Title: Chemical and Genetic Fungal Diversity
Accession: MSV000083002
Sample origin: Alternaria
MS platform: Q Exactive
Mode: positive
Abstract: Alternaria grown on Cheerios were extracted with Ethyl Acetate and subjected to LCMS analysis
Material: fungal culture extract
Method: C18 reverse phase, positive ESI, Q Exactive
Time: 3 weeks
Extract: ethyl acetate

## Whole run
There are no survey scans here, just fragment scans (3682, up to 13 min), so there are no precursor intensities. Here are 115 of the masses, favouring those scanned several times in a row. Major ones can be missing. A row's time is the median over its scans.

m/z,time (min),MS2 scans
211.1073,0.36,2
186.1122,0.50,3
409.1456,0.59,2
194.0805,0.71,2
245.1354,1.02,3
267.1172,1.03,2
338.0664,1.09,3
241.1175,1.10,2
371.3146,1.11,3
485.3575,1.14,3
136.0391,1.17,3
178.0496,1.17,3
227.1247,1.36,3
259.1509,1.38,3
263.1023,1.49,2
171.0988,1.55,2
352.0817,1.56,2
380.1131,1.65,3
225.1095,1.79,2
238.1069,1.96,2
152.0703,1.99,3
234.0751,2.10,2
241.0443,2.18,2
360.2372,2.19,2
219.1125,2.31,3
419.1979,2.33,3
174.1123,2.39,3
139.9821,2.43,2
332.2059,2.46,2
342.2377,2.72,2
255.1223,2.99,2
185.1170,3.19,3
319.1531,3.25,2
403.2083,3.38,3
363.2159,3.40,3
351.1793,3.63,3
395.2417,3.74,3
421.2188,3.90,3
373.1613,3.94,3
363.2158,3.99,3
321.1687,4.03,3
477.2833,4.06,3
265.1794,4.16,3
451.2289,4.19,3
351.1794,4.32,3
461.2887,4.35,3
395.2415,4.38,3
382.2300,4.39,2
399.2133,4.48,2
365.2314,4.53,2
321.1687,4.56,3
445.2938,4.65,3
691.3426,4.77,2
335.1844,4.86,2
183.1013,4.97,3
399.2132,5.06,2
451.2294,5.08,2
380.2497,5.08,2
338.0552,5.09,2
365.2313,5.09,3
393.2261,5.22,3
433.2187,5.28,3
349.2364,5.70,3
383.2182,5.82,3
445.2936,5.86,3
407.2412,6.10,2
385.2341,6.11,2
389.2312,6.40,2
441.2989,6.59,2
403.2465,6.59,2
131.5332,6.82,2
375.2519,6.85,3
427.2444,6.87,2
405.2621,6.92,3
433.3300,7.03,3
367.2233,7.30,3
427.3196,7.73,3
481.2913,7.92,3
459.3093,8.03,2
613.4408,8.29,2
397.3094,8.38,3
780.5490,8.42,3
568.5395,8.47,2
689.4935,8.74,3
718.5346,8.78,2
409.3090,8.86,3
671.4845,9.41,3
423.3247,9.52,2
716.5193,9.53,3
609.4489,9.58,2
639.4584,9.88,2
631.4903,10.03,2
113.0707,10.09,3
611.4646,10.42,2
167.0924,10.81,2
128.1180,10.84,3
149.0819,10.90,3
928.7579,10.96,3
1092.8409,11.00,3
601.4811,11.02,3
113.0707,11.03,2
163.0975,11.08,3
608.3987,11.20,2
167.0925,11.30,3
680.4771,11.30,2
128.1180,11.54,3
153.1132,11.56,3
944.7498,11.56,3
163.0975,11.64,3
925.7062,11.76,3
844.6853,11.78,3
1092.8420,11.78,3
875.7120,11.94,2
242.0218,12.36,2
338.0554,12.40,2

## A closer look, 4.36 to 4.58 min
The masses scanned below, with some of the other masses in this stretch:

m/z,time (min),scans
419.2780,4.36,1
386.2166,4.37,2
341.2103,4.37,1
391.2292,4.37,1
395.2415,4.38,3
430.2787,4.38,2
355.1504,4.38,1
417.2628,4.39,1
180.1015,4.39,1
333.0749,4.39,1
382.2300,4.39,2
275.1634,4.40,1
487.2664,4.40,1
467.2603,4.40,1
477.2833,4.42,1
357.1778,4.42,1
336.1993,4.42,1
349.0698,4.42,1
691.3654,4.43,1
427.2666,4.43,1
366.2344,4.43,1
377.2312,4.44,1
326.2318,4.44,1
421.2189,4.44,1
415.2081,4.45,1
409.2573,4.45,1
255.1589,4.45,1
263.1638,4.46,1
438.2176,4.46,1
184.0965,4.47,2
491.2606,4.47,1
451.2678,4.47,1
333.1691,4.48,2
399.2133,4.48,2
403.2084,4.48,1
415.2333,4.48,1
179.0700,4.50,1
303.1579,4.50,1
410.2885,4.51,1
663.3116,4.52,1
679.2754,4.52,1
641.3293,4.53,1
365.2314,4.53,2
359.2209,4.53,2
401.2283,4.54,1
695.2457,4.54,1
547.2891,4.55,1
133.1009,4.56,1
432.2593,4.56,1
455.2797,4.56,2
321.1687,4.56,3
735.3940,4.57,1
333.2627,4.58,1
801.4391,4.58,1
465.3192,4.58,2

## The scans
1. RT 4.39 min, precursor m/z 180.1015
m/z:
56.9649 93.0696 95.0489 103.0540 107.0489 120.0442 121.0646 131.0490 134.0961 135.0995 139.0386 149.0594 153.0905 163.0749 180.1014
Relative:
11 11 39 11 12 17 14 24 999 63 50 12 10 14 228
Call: The ion is C10H14NO2+. Estimated probability 1.00. Class: Carboxylic acids and derivatives.
Peak assignments: 180.1014: C10H14NO2+ (precursor); 134.0961: C9H12N+ loss of CH2O2

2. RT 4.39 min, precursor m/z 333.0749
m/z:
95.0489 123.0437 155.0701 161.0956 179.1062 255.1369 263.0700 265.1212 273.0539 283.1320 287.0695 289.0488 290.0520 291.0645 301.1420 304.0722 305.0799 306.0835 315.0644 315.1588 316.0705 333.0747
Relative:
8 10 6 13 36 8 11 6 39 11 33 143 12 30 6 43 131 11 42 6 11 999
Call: The ion is C20H13O5+. Estimated probability 0.99.
Candidates for C20H12O5 [M+H]+, with the chance of each: 22% O=C1CCC(O)=c2c1c(O)cc1c3ccc(O)c4c3-c(ccc4=O)c21; 20% 1,4,9-trihydroxy-1,2-dihydroperylene-3,10-dione, O=c1ccc2c3c(c4ccc(O)c5c(=O)ccc2c45)C(O)CC(O)=c13; 7% Halenaquinone, CC12CCC(=O)c3coc(c31)C(=O)c1cc3c(cc12)C(=O)C=CC3=O; 51% something else
Peak assignments: 333.0747: C20H13O5+ (precursor); 315.0644: C20H11O4+ loss of H2O; 305.0799: C19H13O4+ loss of CO; 304.0722: C19H12O4+•; 291.0645: C18H11O4+ loss of C2H2O; 287.0695: C19H11O3+ loss of CH2O2; 263.0700: C17H11O3+ loss of C3H2O2

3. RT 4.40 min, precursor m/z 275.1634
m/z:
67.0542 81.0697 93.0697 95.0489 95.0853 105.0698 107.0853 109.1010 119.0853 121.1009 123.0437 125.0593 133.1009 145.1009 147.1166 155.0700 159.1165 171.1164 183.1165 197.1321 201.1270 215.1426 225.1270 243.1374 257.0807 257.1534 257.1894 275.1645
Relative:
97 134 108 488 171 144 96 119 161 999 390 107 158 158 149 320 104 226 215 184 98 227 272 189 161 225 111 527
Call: The ion is C17H23O3+. Estimated probability 0.99.
Peak assignments: 275.1645: C17H23O3+ (precursor); 257.1534: C17H21O2+ loss of H2O; 243.1374: C16H19O2+ loss of CH4O; 225.1270: C16H17O+; 215.1426: C15H19O+ loss of C2H4O2; 201.1270: C14H17O+ loss of C3H6O2; 197.1321: C15H17+ loss of C2H6O3; 183.1165: C14H15+ loss of C3H8O3; 171.1164: C13H15+; 159.1165: C12H15+; 155.0700: C8H11O3+; 145.1009: C11H13+; 125.0593: C7H9O2+; 123.0437: C7H7O2+; 119.0853: C9H11+; 109.1010: C8H13+; 107.0853: C8H11+; 105.0698: C8H9+; 95.0853: C7H11+; 95.0489: C6H7O+; 93.0697: C7H9+; 81.0697: C6H9+; 67.0542: C5H7+

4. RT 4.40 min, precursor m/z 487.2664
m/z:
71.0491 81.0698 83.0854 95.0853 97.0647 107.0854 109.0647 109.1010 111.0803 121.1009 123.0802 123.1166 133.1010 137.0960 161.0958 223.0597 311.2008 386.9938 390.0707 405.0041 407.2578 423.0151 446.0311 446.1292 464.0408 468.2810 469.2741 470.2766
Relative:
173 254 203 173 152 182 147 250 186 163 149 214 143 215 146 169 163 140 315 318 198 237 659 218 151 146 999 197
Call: Best ion formula, uncertain: C28H39O7+. This scan alone may not settle the call. Estimated probability 0.81.
Peak assignments: 407.2578: C27H35O3+ loss of CH4O4; 311.2008: C21H27O2+; 223.0597: C11H11O5+; 161.0958: C11H13O+; 137.0960: C9H13O+; 123.1166: C9H15+; 123.0802: C8H11O+; 111.0803: C7H11O+; 109.1010: C8H13+; 109.0647: C7H9O+; 107.0854: C8H11+; 97.0647: C6H9O+; 95.0853: C7H11+; 83.0854: C6H11+; 81.0698: C6H9+; 71.0491: C4H7O+

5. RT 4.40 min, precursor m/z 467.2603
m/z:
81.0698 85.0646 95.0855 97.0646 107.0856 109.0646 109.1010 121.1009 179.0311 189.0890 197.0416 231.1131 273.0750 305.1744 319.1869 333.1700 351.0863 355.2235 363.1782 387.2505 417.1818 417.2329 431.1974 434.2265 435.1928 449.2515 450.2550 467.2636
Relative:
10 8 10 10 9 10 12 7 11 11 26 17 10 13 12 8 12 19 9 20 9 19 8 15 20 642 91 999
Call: Tentative formulas, best first: C23H40NaO8+, score 0.74. If right, neutral C23H40O8, [M+Na]+. If C23H40NaO8+: assigned ions: 449.2515 C23H38NaO7+, 197.0416 C7H10NaO5+. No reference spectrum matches.

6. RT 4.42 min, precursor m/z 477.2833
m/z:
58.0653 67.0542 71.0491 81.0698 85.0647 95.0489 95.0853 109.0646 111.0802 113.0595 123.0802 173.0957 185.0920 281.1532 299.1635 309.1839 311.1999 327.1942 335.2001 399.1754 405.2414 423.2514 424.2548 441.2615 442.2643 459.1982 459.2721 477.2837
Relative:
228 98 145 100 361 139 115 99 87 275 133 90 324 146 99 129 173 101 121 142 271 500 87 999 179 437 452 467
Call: The ion is C27H41O7+. Estimated probability 1.00.
Peak assignments: 477.2837: C27H41O7+ (precursor); 459.2721: C27H39O6+ loss of H2O; 441.2615: C27H37O5+ loss of 2 H2O; 423.2514: C27H35O4+ loss of 3 H2O; 405.2414: C27H33O3+; 327.1942: C21H27O3+; 311.1999: C21H27O2+; 299.1635: C19H23O3+; 173.0957: C12H13O+; 123.0802: C8H11O+; 113.0595: C6H9O2+; 111.0802: C7H11O+; 109.0646: C7H9O+; 95.0853: C7H11+; 95.0489: C6H7O+; 85.0647: C5H9O+; 81.0698: C6H9+; 71.0491: C4H7O+; 67.0542: C5H7+

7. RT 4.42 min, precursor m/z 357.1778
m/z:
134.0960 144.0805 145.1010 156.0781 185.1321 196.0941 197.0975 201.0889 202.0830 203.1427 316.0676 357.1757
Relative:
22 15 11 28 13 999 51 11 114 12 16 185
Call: Ion C18H26N2NaO4+, likely [M+Na]+ of C18H26N2O4; structure open. Estimated probability 1.00. Class: Carboxylic acids and derivatives.
Candidates for C18H26N2O4 [M+Na]+, with the chance of each: 28% Simplicilliumtide H, CCC(C)C(NC(C)=O)C(=O)N(C)C(Cc1ccccc1)C(=O)O; 10% CC(=O)NC(CC(C)C)C(=O)N(C)C(Cc1ccccc1)C(=O)O (in silico); 6% CC(NC(=O)C(C)(C)C)C(=O)N(C)C(Cc1ccccc1)C(=O)O; 56% something else
Peak assignments: 357.1757: C18H26N2NaO4+ (precursor); 202.0830: C10H13NNaO2+; 196.0941: C8H15NNaO3+

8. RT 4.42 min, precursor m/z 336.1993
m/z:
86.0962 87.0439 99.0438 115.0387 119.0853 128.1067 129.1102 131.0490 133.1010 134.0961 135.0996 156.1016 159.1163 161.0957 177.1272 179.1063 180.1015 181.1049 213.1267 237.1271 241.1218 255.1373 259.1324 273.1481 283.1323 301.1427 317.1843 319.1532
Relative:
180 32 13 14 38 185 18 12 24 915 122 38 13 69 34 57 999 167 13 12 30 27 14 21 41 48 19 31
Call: Ion C18H27N2O4+, likely [M+H]+ of C18H26N2O4; structure open. Estimated probability 0.90. Class: Carboxylic acids and derivatives. The selected precursor is its M+1 isotope peak.

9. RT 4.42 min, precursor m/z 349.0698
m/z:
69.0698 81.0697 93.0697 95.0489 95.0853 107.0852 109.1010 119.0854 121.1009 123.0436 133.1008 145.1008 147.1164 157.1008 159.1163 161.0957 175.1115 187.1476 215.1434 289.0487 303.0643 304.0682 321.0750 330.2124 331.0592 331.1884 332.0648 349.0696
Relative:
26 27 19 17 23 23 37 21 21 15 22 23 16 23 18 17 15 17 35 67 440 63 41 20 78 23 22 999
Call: The ion is C20H13O6+. Estimated probability 1.00.
Peak assignments: 349.0696: C20H13O6+ (precursor); 331.0592: C20H11O5+ loss of H2O; 321.0750: C19H13O5+ loss of CO; 303.0643: C19H11O4+ loss of CH2O2

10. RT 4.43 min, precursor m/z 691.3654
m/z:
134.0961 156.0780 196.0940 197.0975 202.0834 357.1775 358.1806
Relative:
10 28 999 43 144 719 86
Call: Comes out with scan 7, and together they fit one molecule, C18H26N2O4, as [M+Na]+ there and [2M+Na]+ here. That would make the ion C36H52N4NaO8+.
Peak assignments: 357.1775: C18H26N2NaO4+; 202.0834: C10H13NNaO2+; 196.0940: C8H15NNaO3+

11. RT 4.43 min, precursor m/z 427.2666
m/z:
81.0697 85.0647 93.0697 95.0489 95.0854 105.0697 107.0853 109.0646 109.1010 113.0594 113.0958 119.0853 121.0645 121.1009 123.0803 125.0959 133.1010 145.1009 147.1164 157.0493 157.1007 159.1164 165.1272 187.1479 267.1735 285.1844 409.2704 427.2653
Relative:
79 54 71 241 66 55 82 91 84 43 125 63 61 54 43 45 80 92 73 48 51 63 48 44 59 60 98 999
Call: Small ions: 165.1272 C11H17O+, 159.1164 C12H15+, 157.1007 C12H13+, 157.0493 C7H9O4+, 145.1009 C11H13+, 125.0959 C8H13O+, 123.0803 C8H11O+, 121.0645 C8H9O+, 119.0853 C9H11+, 113.0958 C7H13O+, 113.0594 C6H9O2+, 109.1010 C8H13+, 109.0646 C7H9O+, 107.0853 C8H11+, 105.0697 C8H9+, 95.0854 C7H11+, 95.0489 C6H7O+, 93.0697 C7H9+, 85.0647 C5H9O+, 81.0697 C6H9+. No formula scored well. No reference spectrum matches.

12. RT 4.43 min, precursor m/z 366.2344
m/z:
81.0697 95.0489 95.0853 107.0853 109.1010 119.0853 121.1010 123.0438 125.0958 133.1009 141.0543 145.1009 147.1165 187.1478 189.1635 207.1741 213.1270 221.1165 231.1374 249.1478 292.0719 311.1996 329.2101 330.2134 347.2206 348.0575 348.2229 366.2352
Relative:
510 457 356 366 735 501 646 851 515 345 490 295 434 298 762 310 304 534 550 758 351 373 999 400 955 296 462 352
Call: Ion C21H33O5+, likely [M+H]+ of C21H32O5; structure open. The selected precursor is its M+1 isotope peak. Estimated probability 0.88.

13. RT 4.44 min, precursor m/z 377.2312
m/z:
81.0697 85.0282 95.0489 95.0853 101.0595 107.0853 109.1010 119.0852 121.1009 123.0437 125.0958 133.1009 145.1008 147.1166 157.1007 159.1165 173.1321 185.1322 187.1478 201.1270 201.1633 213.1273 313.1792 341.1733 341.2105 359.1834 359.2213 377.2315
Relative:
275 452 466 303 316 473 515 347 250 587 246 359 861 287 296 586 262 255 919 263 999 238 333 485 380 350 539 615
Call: The ion is C22H33O5+. Estimated probability 1.00.
Peak assignments: 377.2315: C22H33O5+ (precursor); 359.2213: C22H31O4+ loss of H2O; 341.2105: C22H29O3+ loss of 2 H2O; 313.1792: C20H25O3+; 213.1273: C15H17O+; 201.1633: C15H21+; 201.1270: C14H17O+; 187.1478: C14H19+; 185.1322: C14H17+; 173.1321: C13H17+; 159.1165: C12H15+; 157.1007: C12H13+; 145.1008: C11H13+; 125.0958: C8H13O+; 123.0437: C7H7O2+; 119.0852: C9H11+; 109.1010: C8H13+; 107.0853: C8H11+; 101.0595: C5H9O2+; 95.0853: C7H11+; 95.0489: C6H7O+; 85.0282: C4H5O2+; 81.0697: C6H9+

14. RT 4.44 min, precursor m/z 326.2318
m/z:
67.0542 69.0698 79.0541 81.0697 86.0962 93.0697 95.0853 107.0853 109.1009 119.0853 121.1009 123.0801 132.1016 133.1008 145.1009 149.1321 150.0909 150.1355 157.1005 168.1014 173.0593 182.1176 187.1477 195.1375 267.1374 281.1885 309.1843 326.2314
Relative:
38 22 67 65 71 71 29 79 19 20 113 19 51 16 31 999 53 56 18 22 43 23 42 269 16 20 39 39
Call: The ion is C18H32NO4+. Estimated probability 1.00.
Peak assignments: 326.2314: C18H32NO4+ (precursor); 195.1375: C12H19O2+; 173.0593: C11H9O2+; 150.0909: C9H12NO+; 149.1321: C11H17+; 132.1016: C6H14NO2+; 107.0853: C8H11+; 93.0697: C7H9+; 86.0962: C5H12N+; 81.0697: C6H9+; 79.0541: C6H7+

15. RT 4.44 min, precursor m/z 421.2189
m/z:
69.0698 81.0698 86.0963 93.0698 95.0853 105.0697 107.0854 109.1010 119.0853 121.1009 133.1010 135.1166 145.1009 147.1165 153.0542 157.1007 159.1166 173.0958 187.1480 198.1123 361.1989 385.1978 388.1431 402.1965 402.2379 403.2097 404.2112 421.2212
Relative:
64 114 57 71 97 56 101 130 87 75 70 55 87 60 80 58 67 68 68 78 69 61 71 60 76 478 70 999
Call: Neutral losses: H2O to 403.2097, 2 H2O to 385.1978, C2H4O2 to 361.1989. Small ions: 159.1166 C12H15+, 157.1007 C12H13+, 153.0542 C8H9O3+, 145.1009 C11H13+, 135.1166 C10H15+, 119.0853 C9H11+, 109.1010 C8H13+, 107.0854 C8H11+, 105.0697 C8H9+, 95.0853 C7H11+, 93.0698 C7H9+, 86.0963 C5H12N+, 81.0698 C6H9+, 69.0698 C5H9+. No formula scored well. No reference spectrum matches.

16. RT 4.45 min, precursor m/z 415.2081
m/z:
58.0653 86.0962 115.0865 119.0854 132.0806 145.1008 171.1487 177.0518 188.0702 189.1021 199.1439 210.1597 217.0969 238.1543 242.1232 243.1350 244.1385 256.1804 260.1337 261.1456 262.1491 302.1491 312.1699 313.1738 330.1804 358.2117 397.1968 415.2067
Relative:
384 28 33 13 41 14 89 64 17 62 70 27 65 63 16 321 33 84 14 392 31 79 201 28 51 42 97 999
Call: Ion C22H32NaO6+, likely [M+Na]+ of C22H32O6; structure open. This scan alone may not settle the call. Estimated probability 0.87.
Peak assignments: 415.2067: C22H32NaO6+ (precursor); 397.1968: C22H30NaO5+ loss of H2O; 358.2117: C20H31NaO4+•; 330.1804: C18H27NaO4+•; 312.1699: C18H25NaO3+•; 302.1491: C16H23NaO4+•; 261.1456: C14H22NaO3+; 243.1350: C14H20NaO2+; 177.0518: C8H10NaO3+

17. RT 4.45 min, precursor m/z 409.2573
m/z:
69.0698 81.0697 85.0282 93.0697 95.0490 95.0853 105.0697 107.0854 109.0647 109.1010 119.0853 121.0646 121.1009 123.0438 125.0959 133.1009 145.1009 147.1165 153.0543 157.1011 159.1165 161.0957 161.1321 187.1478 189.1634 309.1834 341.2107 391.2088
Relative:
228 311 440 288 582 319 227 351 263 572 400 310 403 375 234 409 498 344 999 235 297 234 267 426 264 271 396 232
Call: Ion C23H37O6+, likely [M+H]+ of C23H36O6; structure open. Estimated probability 0.91. Class: Prenol lipids.
Peak assignments: 341.2107: C22H29O3+; 309.1834: C21H25O2+; 189.1634: C14H21+; 187.1478: C14H19+; 161.1321: C12H17+; 161.0957: C11H13O+; 159.1165: C12H15+; 157.1011: C12H13+; 153.0543: C8H9O3+; 145.1009: C11H13+; 125.0959: C8H13O+; 123.0438: C7H7O2+; 121.0646: C8H9O+; 119.0853: C9H11+; 109.1010: C8H13+; 109.0647: C7H9O+; 107.0854: C8H11+; 105.0697: C8H9+; 95.0853: C7H11+; 95.0490: C6H7O+; 93.0697: C7H9+; 85.0282: C4H5O2+; 81.0697: C6H9+; 69.0698: C5H9+

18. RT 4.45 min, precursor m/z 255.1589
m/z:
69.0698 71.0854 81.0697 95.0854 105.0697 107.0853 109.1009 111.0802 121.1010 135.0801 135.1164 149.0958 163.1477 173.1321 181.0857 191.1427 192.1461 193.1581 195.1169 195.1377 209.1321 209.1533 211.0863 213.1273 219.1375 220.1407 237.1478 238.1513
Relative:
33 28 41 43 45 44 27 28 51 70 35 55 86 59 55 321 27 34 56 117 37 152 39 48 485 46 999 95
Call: Ion C14H23O4+, likely [M+H]+ of C14H22O4; structure open. Estimated probability 0.94.
Peak assignments: 237.1478: C14H21O3+ loss of H2O; 219.1375: C14H19O2+ loss of 2 H2O; 209.1533: C13H21O2+ loss of CH2O2; 195.1377: C12H19O2+ loss of C2H4O2; 191.1427: C13H19O+ loss of CH2O2 + H2O; 181.0857: C10H13O3+ loss of C4H10O; 173.1321: C13H17+; 163.1477: C12H19+ loss of C2H4O4; 149.0958: C10H13O+; 135.0801: C9H11O+; 107.0853: C8H11+; 105.0697: C8H9+; 95.0854: C7H11+; 81.0697: C6H9+

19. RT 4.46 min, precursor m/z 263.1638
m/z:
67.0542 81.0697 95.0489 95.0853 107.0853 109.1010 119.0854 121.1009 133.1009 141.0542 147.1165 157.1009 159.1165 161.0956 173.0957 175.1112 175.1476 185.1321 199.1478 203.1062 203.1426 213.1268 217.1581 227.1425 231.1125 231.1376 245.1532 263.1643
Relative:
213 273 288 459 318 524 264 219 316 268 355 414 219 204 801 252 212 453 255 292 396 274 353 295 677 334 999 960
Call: The ion is C16H23O3+. Estimated probability 1.00.
Peak assignments: 263.1643: C16H23O3+ (precursor); 245.1532: C16H21O2+ loss of H2O; 231.1376: C15H19O2+ loss of CH4O; 227.1425: C16H19O+ loss of 2 H2O; 217.1581: C15H21O+ loss of CH2O2; 213.1268: C15H17O+; 203.1426: C14H19O+ loss of C2H4O2; 203.1062: C13H15O2+ loss of C3H8O; 199.1478: C15H19+ loss of CH2O2 + H2O; 185.1321: C14H17+ loss of C2H6O3; 175.1476: C13H19+ loss of C3H4O3; 175.1112: C12H15O+ loss of C4H8O2; 173.0957: C12H13O+ loss of C4H10O2; 161.0956: C11H13O+; 159.1165: C12H15+; 157.1009: C12H13+; 141.0542: C7H9O3+; 119.0854: C9H11+; 109.1010: C8H13+; 107.0853: C8H11+; 95.0853: C7H11+; 95.0489: C6H7O+; 81.0697: C6H9+; 67.0542: C5H7+

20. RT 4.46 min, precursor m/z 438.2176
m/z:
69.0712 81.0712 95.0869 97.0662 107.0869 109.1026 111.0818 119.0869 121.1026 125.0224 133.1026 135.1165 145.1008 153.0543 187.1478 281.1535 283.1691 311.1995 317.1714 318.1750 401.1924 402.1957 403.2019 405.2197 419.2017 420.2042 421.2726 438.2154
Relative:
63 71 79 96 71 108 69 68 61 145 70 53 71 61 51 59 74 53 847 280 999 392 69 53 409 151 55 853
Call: Best ion formula, uncertain: C22H30N4NaO4+. The selected precursor is its M+1 isotope peak.

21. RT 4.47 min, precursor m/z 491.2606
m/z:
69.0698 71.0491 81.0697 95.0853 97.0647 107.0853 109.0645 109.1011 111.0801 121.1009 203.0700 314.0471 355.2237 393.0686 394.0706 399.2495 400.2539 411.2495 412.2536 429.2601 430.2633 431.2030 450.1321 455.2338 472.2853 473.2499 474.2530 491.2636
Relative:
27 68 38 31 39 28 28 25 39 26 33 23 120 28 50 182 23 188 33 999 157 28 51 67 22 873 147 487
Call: Ion C25H40NaO8+, likely [M+Na]+ of C25H40O8; structure open. Estimated probability 0.97.
Peak assignments: 491.2636: C25H40NaO8+ (precursor); 473.2499: C25H38NaO7+ loss of H2O; 429.2601: C24H38NaO5+ loss of CH2O3; 411.2495: C24H36NaO4+ loss of CH4O4; 399.2495: C23H36NaO4+ loss of C2H4O4; 355.2237: C21H32NaO3+; 71.0491: C4H7O+

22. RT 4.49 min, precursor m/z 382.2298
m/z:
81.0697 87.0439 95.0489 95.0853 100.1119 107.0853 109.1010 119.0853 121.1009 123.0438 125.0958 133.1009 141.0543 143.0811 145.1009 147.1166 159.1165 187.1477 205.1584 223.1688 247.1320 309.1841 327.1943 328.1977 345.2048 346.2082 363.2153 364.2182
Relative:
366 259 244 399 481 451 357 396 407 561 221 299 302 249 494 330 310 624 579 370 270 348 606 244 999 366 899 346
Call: Ion C21H33O6+, likely [M+H]+ of C21H32O6; structure open. The selected precursor is its M+1 isotope peak. Estimated probability 0.72.

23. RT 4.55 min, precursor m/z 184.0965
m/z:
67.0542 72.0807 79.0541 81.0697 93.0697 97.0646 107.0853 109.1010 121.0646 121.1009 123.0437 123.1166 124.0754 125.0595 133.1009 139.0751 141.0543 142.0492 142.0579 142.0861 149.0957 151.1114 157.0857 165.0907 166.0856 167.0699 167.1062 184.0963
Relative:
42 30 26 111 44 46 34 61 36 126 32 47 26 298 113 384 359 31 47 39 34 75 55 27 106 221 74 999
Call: Ion C9H14NO3+, likely [M+H]+ of C9H13NO3; structure open. Estimated probability 0.90.
Candidates for C9H13NO3 [M+H]+, with the chance of each: 19% 3-Aipta, CC(=O)C1=C(O)C(C(C)C)NC1=O; 81% something else
Peak assignments: 184.0963: C9H14NO3+ (precursor); 167.0699: C9H11O3+ loss of NH3; 166.0856: C9H12NO2+ loss of H2O; 157.0857: C8H13O3+ loss of HCN; 142.0861: C7H12NO2+ loss of C2H2O; 142.0492: C6H8NO3+ loss of C3H6; 141.0543: C7H9O3+ loss of C2H5N; 139.0751: C8H11O2+ loss of CH3NO; 125.0595: C7H9O2+ loss of C2H5NO; 124.0754: C7H10NO+ loss of C2H4O2; 123.0437: C7H7O2+ loss of C2H7NO; 121.0646: C8H9O+ loss of CH5NO2; 109.1010: C8H13+ loss of CHNO3; 107.0853: C8H11+ loss of CH3NO3; 97.0646: C6H9O+ loss of C3H5NO2; 93.0697: C7H9+ loss of C2H5NO3; 81.0697: C6H9+; 79.0541: C6H7+; 72.0807: C4H10N+; 67.0542: C5H7+

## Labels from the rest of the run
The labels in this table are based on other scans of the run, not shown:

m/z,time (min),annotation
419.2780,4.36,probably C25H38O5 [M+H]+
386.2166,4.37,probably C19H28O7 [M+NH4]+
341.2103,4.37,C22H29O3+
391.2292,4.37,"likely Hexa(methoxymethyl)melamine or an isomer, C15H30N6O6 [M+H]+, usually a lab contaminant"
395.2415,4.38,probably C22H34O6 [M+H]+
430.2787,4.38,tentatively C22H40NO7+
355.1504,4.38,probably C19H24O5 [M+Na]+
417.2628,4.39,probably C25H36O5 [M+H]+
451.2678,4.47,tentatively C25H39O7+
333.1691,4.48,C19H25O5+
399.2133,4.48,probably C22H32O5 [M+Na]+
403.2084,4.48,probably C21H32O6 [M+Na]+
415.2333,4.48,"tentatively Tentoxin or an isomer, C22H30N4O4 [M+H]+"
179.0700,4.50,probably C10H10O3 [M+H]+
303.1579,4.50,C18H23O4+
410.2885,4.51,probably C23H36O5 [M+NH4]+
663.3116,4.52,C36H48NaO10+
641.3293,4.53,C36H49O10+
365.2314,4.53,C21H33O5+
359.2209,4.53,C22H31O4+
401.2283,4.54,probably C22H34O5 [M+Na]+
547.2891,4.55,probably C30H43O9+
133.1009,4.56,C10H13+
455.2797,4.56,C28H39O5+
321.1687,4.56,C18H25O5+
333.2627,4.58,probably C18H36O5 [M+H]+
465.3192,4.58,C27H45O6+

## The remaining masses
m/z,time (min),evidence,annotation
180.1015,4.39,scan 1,C10H14NO2+
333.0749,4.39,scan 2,C20H13O5+
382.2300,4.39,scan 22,perhaps an isotope peak of C21H33O6+
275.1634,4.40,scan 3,C17H23O3+
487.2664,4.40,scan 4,tentatively C28H39O7+
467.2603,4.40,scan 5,no label
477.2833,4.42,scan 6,C27H41O7+
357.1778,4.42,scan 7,probably C18H26N2O4 [M+Na]+
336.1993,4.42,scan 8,perhaps an isotope peak of C18H27N2O4+
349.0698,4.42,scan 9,C20H13O6+
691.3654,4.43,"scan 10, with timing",probably [2M+Na]+ of the molecule that gives 357.1778 (C18H26N2O4)
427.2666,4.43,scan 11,no label
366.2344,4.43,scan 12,perhaps an isotope peak of C21H33O5+
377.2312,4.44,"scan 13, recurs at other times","C22H33O5+ (perhaps background, or a peak's tail)"
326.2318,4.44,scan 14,C18H32NO4+
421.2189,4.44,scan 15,no label
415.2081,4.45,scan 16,probably C22H32O6 [M+Na]+
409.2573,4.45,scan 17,probably C23H36O6 [M+H]+
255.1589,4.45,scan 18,probably C14H22O4 [M+H]+
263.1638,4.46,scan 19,C16H23O3+
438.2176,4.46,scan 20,perhaps an isotope peak of C22H30N4NaO4+
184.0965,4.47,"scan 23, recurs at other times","probably C9H13NO3 [M+H]+ (perhaps background, or a peak's tail)"
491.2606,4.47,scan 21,probably C25H40O8 [M+Na]+
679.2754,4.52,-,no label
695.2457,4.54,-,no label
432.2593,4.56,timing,probably [M+NH4]+ of the molecule that gives 415.2333 (tentatively Tentoxin or an isomer)
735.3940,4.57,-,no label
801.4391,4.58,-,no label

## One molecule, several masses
- At 4.42 min, 2 masses probably come from one molecule, C18H26N2O4: 357.1778 [M+Na]+ and 691.3654 [2M+Na]+.
- At 4.48 min, 2 masses probably come from one molecule, tentatively Tentoxin or an isomer (C22H30N4O4): 415.2333 [M+H]+ and 432.2593 [M+NH4]+.